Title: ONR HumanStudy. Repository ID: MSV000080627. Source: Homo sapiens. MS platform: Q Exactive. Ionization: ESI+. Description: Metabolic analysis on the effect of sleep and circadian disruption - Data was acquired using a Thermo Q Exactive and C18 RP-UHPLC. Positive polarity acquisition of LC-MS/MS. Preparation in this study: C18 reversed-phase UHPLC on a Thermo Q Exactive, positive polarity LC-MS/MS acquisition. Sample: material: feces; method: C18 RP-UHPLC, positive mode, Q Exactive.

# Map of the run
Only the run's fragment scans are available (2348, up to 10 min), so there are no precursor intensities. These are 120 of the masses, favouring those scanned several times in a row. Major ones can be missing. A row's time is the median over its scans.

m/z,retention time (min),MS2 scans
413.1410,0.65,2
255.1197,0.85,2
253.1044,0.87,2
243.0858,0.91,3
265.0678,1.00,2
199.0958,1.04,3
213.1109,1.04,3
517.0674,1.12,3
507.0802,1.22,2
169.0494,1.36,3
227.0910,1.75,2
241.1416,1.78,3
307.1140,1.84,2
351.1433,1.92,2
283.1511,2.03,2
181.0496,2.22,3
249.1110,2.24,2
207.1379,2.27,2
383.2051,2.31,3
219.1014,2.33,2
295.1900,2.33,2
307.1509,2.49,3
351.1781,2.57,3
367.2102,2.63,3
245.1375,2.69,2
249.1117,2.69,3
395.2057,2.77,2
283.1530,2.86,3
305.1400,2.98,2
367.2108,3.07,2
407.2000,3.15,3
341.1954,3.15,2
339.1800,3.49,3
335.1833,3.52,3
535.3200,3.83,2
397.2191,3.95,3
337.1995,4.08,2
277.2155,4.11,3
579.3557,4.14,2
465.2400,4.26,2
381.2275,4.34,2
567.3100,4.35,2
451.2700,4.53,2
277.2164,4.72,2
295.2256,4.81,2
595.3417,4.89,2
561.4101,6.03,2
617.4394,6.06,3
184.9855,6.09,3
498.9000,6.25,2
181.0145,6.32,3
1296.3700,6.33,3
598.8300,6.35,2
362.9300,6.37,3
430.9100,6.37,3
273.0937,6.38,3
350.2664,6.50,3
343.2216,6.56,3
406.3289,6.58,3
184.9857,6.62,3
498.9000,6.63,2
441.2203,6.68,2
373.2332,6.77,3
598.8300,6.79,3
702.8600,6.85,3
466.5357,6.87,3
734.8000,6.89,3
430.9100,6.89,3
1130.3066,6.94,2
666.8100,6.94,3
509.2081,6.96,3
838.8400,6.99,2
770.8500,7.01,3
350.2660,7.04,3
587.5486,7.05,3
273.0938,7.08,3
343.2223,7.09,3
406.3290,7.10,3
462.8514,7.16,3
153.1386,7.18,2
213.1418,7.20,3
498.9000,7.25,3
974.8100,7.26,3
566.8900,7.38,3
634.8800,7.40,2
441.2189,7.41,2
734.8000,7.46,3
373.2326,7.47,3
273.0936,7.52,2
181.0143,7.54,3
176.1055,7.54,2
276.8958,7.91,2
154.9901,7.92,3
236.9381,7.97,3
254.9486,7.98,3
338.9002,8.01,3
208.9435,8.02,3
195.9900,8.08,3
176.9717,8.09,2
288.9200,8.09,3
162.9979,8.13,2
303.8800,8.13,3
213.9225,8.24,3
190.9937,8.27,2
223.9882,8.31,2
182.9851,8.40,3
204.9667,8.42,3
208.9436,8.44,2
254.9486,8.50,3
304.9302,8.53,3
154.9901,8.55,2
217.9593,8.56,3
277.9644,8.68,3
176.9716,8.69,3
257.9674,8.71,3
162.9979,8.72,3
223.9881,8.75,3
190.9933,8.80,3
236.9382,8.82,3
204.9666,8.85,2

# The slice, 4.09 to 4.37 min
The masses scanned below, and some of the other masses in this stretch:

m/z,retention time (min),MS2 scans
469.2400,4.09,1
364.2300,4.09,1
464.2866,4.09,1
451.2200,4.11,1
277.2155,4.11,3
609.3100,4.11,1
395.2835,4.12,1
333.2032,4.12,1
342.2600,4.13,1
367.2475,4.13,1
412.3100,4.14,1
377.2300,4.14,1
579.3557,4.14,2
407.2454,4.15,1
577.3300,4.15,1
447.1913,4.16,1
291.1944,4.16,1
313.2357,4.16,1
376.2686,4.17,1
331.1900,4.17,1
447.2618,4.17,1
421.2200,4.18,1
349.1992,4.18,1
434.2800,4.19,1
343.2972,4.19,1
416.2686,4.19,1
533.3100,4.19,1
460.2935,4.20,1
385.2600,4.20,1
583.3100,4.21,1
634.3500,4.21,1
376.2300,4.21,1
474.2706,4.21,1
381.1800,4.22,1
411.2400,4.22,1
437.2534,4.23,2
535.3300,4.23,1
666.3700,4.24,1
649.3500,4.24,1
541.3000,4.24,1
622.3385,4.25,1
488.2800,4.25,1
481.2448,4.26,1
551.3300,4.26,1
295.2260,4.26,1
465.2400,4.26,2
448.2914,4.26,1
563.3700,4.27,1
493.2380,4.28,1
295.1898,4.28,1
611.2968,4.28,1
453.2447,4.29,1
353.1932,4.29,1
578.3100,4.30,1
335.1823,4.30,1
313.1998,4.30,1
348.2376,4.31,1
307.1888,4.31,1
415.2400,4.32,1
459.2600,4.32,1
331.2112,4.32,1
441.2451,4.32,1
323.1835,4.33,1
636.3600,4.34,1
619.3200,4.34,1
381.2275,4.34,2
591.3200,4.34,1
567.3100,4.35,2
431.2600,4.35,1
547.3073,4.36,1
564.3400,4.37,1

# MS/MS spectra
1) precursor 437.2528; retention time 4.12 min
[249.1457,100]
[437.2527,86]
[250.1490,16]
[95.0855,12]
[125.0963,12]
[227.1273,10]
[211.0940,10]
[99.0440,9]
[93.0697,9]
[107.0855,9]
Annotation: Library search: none. Formula: undetermined.

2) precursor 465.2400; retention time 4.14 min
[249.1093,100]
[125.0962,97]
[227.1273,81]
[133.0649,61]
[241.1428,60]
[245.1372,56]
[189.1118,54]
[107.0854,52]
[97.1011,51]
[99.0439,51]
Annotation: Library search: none. Formula: undetermined. By mass alone: 97.1011 C7H13+.

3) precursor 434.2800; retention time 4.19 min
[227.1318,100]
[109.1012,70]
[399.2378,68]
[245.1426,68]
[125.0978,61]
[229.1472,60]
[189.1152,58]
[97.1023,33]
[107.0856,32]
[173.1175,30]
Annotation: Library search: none. Formula: undetermined. By mass alone: 97.1023 C7H13+.

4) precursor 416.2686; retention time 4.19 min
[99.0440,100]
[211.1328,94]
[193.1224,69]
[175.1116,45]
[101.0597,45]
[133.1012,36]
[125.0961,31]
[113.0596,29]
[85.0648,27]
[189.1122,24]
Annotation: C21H38NO7+; most likely C21H34O7 as [M+NH4]+. No structure assigned. Estimated probability 0.97.
Peak formulas, by exact mass:
  211.1328 = C12H19O3+
  193.1224 = C12H17O2+
  189.1122 = C9H17O4+
  175.1116 = C12H15O+
  133.1012 = C10H13+
  113.0596 = C6H9O2+
  101.0597 = C5H9O2+
  99.0440 = C5H7O2+
  85.0648 = C5H9O+

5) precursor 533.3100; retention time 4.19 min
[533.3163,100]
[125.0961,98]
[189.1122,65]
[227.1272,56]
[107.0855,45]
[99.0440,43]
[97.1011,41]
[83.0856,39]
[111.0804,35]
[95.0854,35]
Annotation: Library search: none. Formula candidates: C30H45O8+, score 0.12. By mass alone: 97.1011 C7H13+, 83.0856 C6H11+.

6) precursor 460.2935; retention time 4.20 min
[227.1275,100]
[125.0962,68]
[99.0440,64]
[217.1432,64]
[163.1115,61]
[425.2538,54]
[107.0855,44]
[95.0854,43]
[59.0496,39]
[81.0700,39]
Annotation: C23H42NO8+; most likely C23H38O8 as [M+NH4]+. No structure assigned. Estimated probability 0.96.
Peak formulas, by exact mass:
  425.2538 = C23H37O7+ (H2O + NH3 lost)
  227.1275 = C12H19O4+
  217.1432 = C11H21O4+
  163.1115 = C11H15O+
  107.0855 = C8H11+
  99.0440 = C5H7O2+
  95.0854 = C7H11+
  81.0700 = C6H9+
  59.0496 = C3H7O+

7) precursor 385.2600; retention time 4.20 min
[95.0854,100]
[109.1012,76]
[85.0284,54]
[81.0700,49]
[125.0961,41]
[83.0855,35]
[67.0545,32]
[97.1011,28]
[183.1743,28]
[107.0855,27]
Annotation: Ion formula probably C21H37O6+. Estimated probability 0.55.
Peak formulas, by exact mass:
  183.1743 = C12H23O+
  109.1012 = C8H13+
  107.0855 = C8H11+
  97.1011 = C7H13+
  95.0854 = C7H11+
  85.0284 = C4H5O2+
  83.0855 = C6H11+
  81.0700 = C6H9+
  67.0545 = C5H7+

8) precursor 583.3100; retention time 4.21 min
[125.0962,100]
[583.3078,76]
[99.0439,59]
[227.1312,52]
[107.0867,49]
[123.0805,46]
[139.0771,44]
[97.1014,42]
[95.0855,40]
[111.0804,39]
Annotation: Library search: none. Formula: undetermined. By mass alone: 107.0867 C8H11+, 97.1014 C7H13+.

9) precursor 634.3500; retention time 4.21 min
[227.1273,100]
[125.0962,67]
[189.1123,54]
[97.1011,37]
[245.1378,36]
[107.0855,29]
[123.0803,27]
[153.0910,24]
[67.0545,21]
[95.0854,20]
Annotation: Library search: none. Formula: undetermined. By mass alone: 97.1011 C7H13+, 67.0545 C5H7+.

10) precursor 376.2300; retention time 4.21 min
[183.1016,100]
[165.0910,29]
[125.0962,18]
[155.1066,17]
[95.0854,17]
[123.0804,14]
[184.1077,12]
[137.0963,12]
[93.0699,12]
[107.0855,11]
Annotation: Ion formula probably C18H34NO7+. The call may need more than this one scan. Estimated probability 0.60.
Peak formulas, by exact mass:
  183.1016 = C10H15O3+
  165.0910 = C10H13O2+
  155.1066 = C9H15O2+
  137.0963 = C9H13O+
  107.0855 = C8H11+
  95.0854 = C7H11+
  93.0699 = C7H9+

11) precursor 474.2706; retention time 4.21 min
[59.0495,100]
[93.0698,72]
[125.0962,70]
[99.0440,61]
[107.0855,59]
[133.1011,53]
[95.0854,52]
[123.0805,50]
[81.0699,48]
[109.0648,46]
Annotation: Ion formula probably C23H40NO9+. This ion alone may not settle the call. Estimated probability 0.56.
Peak formulas, by exact mass:
  133.1011 = C10H13+
  109.0648 = C7H9O+
  107.0855 = C8H11+
  99.0440 = C5H7O2+
  95.0854 = C7H11+
  93.0698 = C7H9+
  81.0699 = C6H9+
  59.0495 = C3H7O+

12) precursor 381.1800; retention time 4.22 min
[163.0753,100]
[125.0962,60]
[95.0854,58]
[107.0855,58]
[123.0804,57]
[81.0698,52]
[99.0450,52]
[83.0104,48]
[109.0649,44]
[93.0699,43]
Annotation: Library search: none. Formula candidates: C22H25N2O4+, score 0.24.

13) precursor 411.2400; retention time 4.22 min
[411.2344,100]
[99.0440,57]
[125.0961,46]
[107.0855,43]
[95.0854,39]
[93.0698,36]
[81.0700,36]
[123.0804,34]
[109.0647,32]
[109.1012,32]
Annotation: Composition C22H35O7+; not identified further. Estimated probability 0.97.
Peak formulas, by exact mass:
  411.2344 = C22H35O7+ precursor
  109.1012 = C8H13+
  109.0647 = C7H9O+
  107.0855 = C8H11+
  99.0440 = C5H7O2+
  95.0854 = C7H11+
  93.0698 = C7H9+
  81.0700 = C6H9+

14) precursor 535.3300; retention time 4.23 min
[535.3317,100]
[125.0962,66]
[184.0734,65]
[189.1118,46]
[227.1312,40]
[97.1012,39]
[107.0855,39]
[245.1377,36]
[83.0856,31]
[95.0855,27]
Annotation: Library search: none. Formula: undetermined. By mass alone: 97.1012 C7H13+, 83.0856 C6H11+.

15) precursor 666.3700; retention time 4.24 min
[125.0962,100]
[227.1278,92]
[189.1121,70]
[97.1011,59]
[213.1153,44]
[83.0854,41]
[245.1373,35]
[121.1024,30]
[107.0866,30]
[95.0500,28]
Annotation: Ion formula probably C31H56NO14+. Estimated probability 0.79.
Peak formulas, by exact mass:
  245.1373 = C12H21O5+
  227.1278 = C12H19O4+
  189.1121 = C9H17O4+
  107.0866 = C8H11+
  97.1011 = C7H13+
  95.0500 = C6H7O+
  83.0854 = C6H11+

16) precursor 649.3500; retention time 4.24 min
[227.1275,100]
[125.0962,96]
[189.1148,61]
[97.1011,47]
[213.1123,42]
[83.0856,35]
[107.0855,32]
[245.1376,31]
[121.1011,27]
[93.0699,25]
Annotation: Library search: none. Formula: undetermined. By mass alone: 97.1011 C7H13+, 83.0856 C6H11+.

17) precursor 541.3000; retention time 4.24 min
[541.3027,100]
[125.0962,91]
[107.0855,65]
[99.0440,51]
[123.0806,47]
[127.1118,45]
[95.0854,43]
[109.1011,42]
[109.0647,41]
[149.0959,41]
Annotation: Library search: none. Formula candidates: C28H45O10+, score 0.12.

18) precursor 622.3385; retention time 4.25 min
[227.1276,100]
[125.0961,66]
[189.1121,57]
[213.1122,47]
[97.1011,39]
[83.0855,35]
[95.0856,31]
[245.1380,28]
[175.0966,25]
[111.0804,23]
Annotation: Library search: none. Formula: undetermined. By mass alone: 97.1011 C7H13+, 83.0855 C6H11+.

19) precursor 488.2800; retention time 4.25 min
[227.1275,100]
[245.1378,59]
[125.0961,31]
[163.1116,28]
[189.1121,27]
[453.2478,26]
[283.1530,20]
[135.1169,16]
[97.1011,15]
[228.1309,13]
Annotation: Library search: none. Formula: undetermined. By mass alone: 97.1011 C7H13+.

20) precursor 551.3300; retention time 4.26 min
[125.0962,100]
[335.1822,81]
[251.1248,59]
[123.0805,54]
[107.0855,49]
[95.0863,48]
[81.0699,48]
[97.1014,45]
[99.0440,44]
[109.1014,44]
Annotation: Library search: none. Formula: undetermined. By mass alone: 109.1014 C8H13+, 97.1014 C7H13+, 95.0863 C7H11+.

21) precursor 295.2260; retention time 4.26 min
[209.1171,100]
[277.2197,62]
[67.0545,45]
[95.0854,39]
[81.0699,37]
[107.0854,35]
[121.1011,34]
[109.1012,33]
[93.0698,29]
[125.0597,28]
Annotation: Ion formula probably C18H31O3+. Estimated probability 0.80.
Peak formulas, by exact mass:
  209.1171 = C12H17O3+ (C6H14 lost)
  125.0597 = C7H9O2+
  109.1012 = C8H13+
  107.0854 = C8H11+
  95.0854 = C7H11+
  93.0698 = C7H9+
  81.0699 = C6H9+
  67.0545 = C5H7+

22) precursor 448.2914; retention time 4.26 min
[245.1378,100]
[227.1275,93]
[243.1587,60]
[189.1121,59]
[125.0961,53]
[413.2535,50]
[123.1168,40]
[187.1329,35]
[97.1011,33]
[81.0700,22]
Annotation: Ion formula probably C22H42NO8+.
Peak formulas, by exact mass:
  413.2535 = C22H37O7+ (H2O + NH3 lost)
  245.1378 = C12H21O5+
  243.1587 = C13H23O4+
  227.1275 = C12H19O4+
  189.1121 = C9H17O4+
  187.1329 = C10H19O3+
  123.1168 = C9H15+
  97.1011 = C7H13+
  81.0700 = C6H9+

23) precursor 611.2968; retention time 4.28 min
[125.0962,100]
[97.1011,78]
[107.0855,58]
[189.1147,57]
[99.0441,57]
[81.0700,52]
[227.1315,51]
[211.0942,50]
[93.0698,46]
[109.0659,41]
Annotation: Ion formula probably C29H48NaO12+.
Peak formulas, by exact mass:
  211.0942 = C9H16NaO4+
  109.0659 = C7H9O+
  107.0855 = C8H11+
  99.0441 = C5H7O2+
  97.1011 = C7H13+
  93.0698 = C7H9+
  81.0700 = C6H9+

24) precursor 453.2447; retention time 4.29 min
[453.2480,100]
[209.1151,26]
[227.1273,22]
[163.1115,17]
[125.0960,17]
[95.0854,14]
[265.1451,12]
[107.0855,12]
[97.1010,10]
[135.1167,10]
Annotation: Composition C22H38NaO8+; not identified further. This ion alone may not settle the call. Estimated probability 0.96.
Peak formulas, by exact mass:
  453.2480 = C22H38NaO8+ precursor
  265.1451 = C15H21O4+
  163.1115 = C11H15O+
  135.1167 = C10H15+
  107.0855 = C8H11+
  97.1010 = C7H13+
  95.0854 = C7H11+

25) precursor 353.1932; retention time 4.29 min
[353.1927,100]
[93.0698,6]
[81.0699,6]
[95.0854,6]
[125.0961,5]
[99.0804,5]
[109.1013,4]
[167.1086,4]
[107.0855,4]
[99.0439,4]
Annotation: C19H29O6+; most likely C19H28O6 as [M+H]+. No structure assigned. A better scan would help confirm this. Estimated probability 0.71.
Peak formulas, by exact mass:
  353.1927 = C19H29O6+ precursor
  109.1013 = C8H13+
  107.0855 = C8H11+
  99.0804 = C6H11O+
  99.0439 = C5H7O2+
  95.0854 = C7H11+
  93.0698 = C7H9+
  81.0699 = C6H9+

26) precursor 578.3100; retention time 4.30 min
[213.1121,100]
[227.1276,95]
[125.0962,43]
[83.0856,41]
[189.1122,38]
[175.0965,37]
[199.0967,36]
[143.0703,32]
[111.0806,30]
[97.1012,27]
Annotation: Ion formula probably C27H48NO12+.
Peak formulas, by exact mass:
  227.1276 = C12H19O4+
  213.1121 = C11H17O4+
  199.0967 = C10H15O4+
  189.1122 = C9H17O4+
  175.0965 = C8H15O4+
  143.0703 = C7H11O3+
  111.0806 = C7H11O+
  97.1012 = C7H13+
  83.0856 = C6H11+

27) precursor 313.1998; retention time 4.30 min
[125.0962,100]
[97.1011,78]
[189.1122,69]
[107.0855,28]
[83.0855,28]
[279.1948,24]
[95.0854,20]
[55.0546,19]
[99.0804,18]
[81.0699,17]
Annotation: Ion formula probably C17H29O5+. Estimated probability 0.88.
Peak formulas, by exact mass:
  189.1122 = C9H17O4+
  107.0855 = C8H11+
  99.0804 = C6H11O+
  97.1011 = C7H13+
  95.0854 = C7H11+
  83.0855 = C6H11+
  81.0699 = C6H9+
  55.0546 = C4H7+

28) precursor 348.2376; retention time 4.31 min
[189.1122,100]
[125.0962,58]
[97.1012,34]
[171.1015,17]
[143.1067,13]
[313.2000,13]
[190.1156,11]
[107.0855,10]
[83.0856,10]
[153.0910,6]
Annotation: C17H34NO6+; most likely C17H30O6 as [M+NH4]+. No structure assigned. Estimated probability 0.94.
Peak formulas, by exact mass:
  313.2000 = C17H29O5+ (H2O + NH3 lost)
  189.1122 = C9H17O4+
  171.1015 = C9H15O3+
  153.0910 = C9H13O2+
  143.1067 = C8H15O2+
  107.0855 = C8H11+
  97.1012 = C7H13+
  83.0856 = C6H11+

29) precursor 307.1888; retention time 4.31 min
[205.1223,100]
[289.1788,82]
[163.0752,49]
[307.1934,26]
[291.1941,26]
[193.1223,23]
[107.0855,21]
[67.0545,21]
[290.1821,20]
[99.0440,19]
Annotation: Tentatively the lipid FA 18:5;O2 (C18H26O4, [M+H]+). Estimated probability 0.66.
Peak formulas, by exact mass:
  307.1934 = C18H27O4+ precursor
  289.1788 = C18H25O3+ (H2O lost)
  205.1223 = C13H17O2+
  193.1223 = C12H17O2+
  163.0752 = C10H11O2+
  107.0855 = C8H11+
  99.0440 = C5H7O2+
  67.0545 = C5H7+

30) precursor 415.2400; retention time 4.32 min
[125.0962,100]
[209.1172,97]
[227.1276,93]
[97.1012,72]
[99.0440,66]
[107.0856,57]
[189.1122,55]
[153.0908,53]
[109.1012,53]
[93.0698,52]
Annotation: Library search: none. Formula: undetermined. By mass alone: 97.1012 C7H13+.

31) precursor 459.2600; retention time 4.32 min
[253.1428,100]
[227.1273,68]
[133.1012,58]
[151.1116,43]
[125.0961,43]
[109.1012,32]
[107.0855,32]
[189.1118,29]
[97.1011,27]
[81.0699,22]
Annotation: Composition C23H39O9+; not identified further. Estimated probability 0.96.
Peak formulas, by exact mass:
  253.1428 = C14H21O4+
  227.1273 = C12H19O4+
  189.1118 = C9H17O4+
  151.1116 = C10H15O+
  133.1012 = C10H13+
  109.1012 = C8H13+
  107.0855 = C8H11+
  97.1011 = C7H13+
  81.0699 = C6H9+

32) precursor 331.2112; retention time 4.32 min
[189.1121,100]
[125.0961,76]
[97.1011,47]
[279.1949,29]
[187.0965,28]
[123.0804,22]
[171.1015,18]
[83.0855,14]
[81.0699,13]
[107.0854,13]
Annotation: Elutes with scan 28, and together they fit one molecule, C17H30O6, as [M+NH4]+ there and [M+H]+ here. So this ion is probably C17H31O6+.
Chance of each structure for C17H30O6 [M+H]+:
  O=C(O)CCCCCCCOC(=O)CCCCCCCC(=O)O (in silico), p=0.10
  something else, p=0.90
Peak formulas, by exact mass:
  189.1121 = C9H17O4+
  187.0965 = C9H15O4+
  171.1015 = C9H15O3+
  107.0854 = C8H11+
  97.1011 = C7H13+
  83.0855 = C6H11+
  81.0699 = C6H9+

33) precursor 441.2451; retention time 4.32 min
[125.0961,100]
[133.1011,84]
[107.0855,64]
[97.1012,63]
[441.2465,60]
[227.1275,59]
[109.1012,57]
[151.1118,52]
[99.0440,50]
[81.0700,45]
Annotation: Ion formula probably C23H37O8+. Possibly formed in the source. Estimated probability 0.72.
Peak formulas, by exact mass:
  441.2465 = C23H37O8+ precursor
  227.1275 = C12H19O4+
  151.1118 = C10H15O+
  133.1011 = C10H13+
  109.1012 = C8H13+
  107.0855 = C8H11+
  99.0440 = C5H7O2+
  97.1012 = C7H13+
  81.0700 = C6H9+

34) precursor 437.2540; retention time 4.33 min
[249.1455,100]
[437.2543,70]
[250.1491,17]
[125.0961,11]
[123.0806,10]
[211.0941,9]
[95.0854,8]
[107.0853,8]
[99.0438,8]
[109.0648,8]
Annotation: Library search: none. Formula candidates: C25H33N4O3+, score 0.13.

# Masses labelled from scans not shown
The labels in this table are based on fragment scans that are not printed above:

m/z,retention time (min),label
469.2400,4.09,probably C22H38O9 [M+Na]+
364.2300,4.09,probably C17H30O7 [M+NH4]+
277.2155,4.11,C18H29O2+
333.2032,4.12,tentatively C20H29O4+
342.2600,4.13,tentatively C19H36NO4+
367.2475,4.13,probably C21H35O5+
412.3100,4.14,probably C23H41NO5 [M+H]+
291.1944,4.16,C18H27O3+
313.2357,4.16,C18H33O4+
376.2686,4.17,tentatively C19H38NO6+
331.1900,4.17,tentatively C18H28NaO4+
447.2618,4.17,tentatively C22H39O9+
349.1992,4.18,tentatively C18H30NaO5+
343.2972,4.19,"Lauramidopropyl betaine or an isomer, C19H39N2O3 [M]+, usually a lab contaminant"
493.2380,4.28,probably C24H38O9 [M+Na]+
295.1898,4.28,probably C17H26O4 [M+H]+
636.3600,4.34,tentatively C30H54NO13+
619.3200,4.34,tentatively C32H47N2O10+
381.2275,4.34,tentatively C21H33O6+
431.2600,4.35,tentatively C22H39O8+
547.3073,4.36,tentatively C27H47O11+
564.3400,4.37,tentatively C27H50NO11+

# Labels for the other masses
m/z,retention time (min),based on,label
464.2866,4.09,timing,probably [M+NH4]+ of the molecule that gives 469.2400 (C22H38O9)
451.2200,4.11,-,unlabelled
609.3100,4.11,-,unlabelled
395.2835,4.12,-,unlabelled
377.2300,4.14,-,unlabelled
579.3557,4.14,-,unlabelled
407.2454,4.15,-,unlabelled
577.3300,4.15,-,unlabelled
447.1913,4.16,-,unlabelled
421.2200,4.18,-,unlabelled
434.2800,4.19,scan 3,unlabelled
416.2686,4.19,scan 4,probably C21H34O7 [M+NH4]+
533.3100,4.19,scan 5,unlabelled
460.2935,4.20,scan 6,probably C23H38O8 [M+NH4]+
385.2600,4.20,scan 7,tentatively C21H37O6+
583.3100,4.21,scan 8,unlabelled
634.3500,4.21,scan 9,unlabelled
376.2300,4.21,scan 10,tentatively C18H34NO7+
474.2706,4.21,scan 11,tentatively C23H40NO9+
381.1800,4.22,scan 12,unlabelled
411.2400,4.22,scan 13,C22H35O7+
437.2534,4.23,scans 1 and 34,unlabelled
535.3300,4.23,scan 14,unlabelled
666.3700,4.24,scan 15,tentatively C31H56NO14+
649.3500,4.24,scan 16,unlabelled
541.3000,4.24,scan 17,unlabelled
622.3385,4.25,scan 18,unlabelled
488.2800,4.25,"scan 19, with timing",probably [M+NH4]+ of the molecule that gives 493.2380 (C24H38O9)
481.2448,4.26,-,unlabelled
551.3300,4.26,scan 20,unlabelled
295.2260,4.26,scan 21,tentatively C18H31O3+
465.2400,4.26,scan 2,unlabelled
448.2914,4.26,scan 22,tentatively C22H42NO8+
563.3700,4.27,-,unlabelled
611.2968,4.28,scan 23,tentatively C29H48NaO12+
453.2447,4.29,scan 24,probably C22H38NaO8+
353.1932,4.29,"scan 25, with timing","probably C19H28O6 [M+H]+, though it may just be [M+Na]+ of the molecule that gives 331.2112 (C17H30O6)"
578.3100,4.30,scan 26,tentatively C27H48NO12+
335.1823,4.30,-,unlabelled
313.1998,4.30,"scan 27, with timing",probably [M+H-H2O]+ of the molecule that gives 331.2112 (C17H30O6)
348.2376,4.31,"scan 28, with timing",probably [M+NH4]+ of the molecule that gives 331.2112 (C17H30O6)
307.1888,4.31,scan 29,"tentatively FA 18:5;O2, C18H26O4 [M+H]+"
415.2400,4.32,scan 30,unlabelled
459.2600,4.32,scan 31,C23H39O9+
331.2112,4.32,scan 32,probably C17H30O6 [M+H]+
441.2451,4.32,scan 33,tentatively C23H37O8+
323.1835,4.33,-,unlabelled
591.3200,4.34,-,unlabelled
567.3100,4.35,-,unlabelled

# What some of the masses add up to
- At 4.09 min, 2 masses probably come from one molecule, C22H38O9: 469.2400 [M+Na]+ and 464.2866 [M+NH4]+.
- At 4.28 min, 2 masses probably come from one molecule, C24H38O9: 493.2380 [M+Na]+ and 488.2800 [M+NH4]+.
- At 4.32 min, 3 masses probably come from one molecule, C17H30O6: 331.2112 [M+H]+, 348.2376 [M+NH4]+ and 313.1998 [M+H-H2O]+.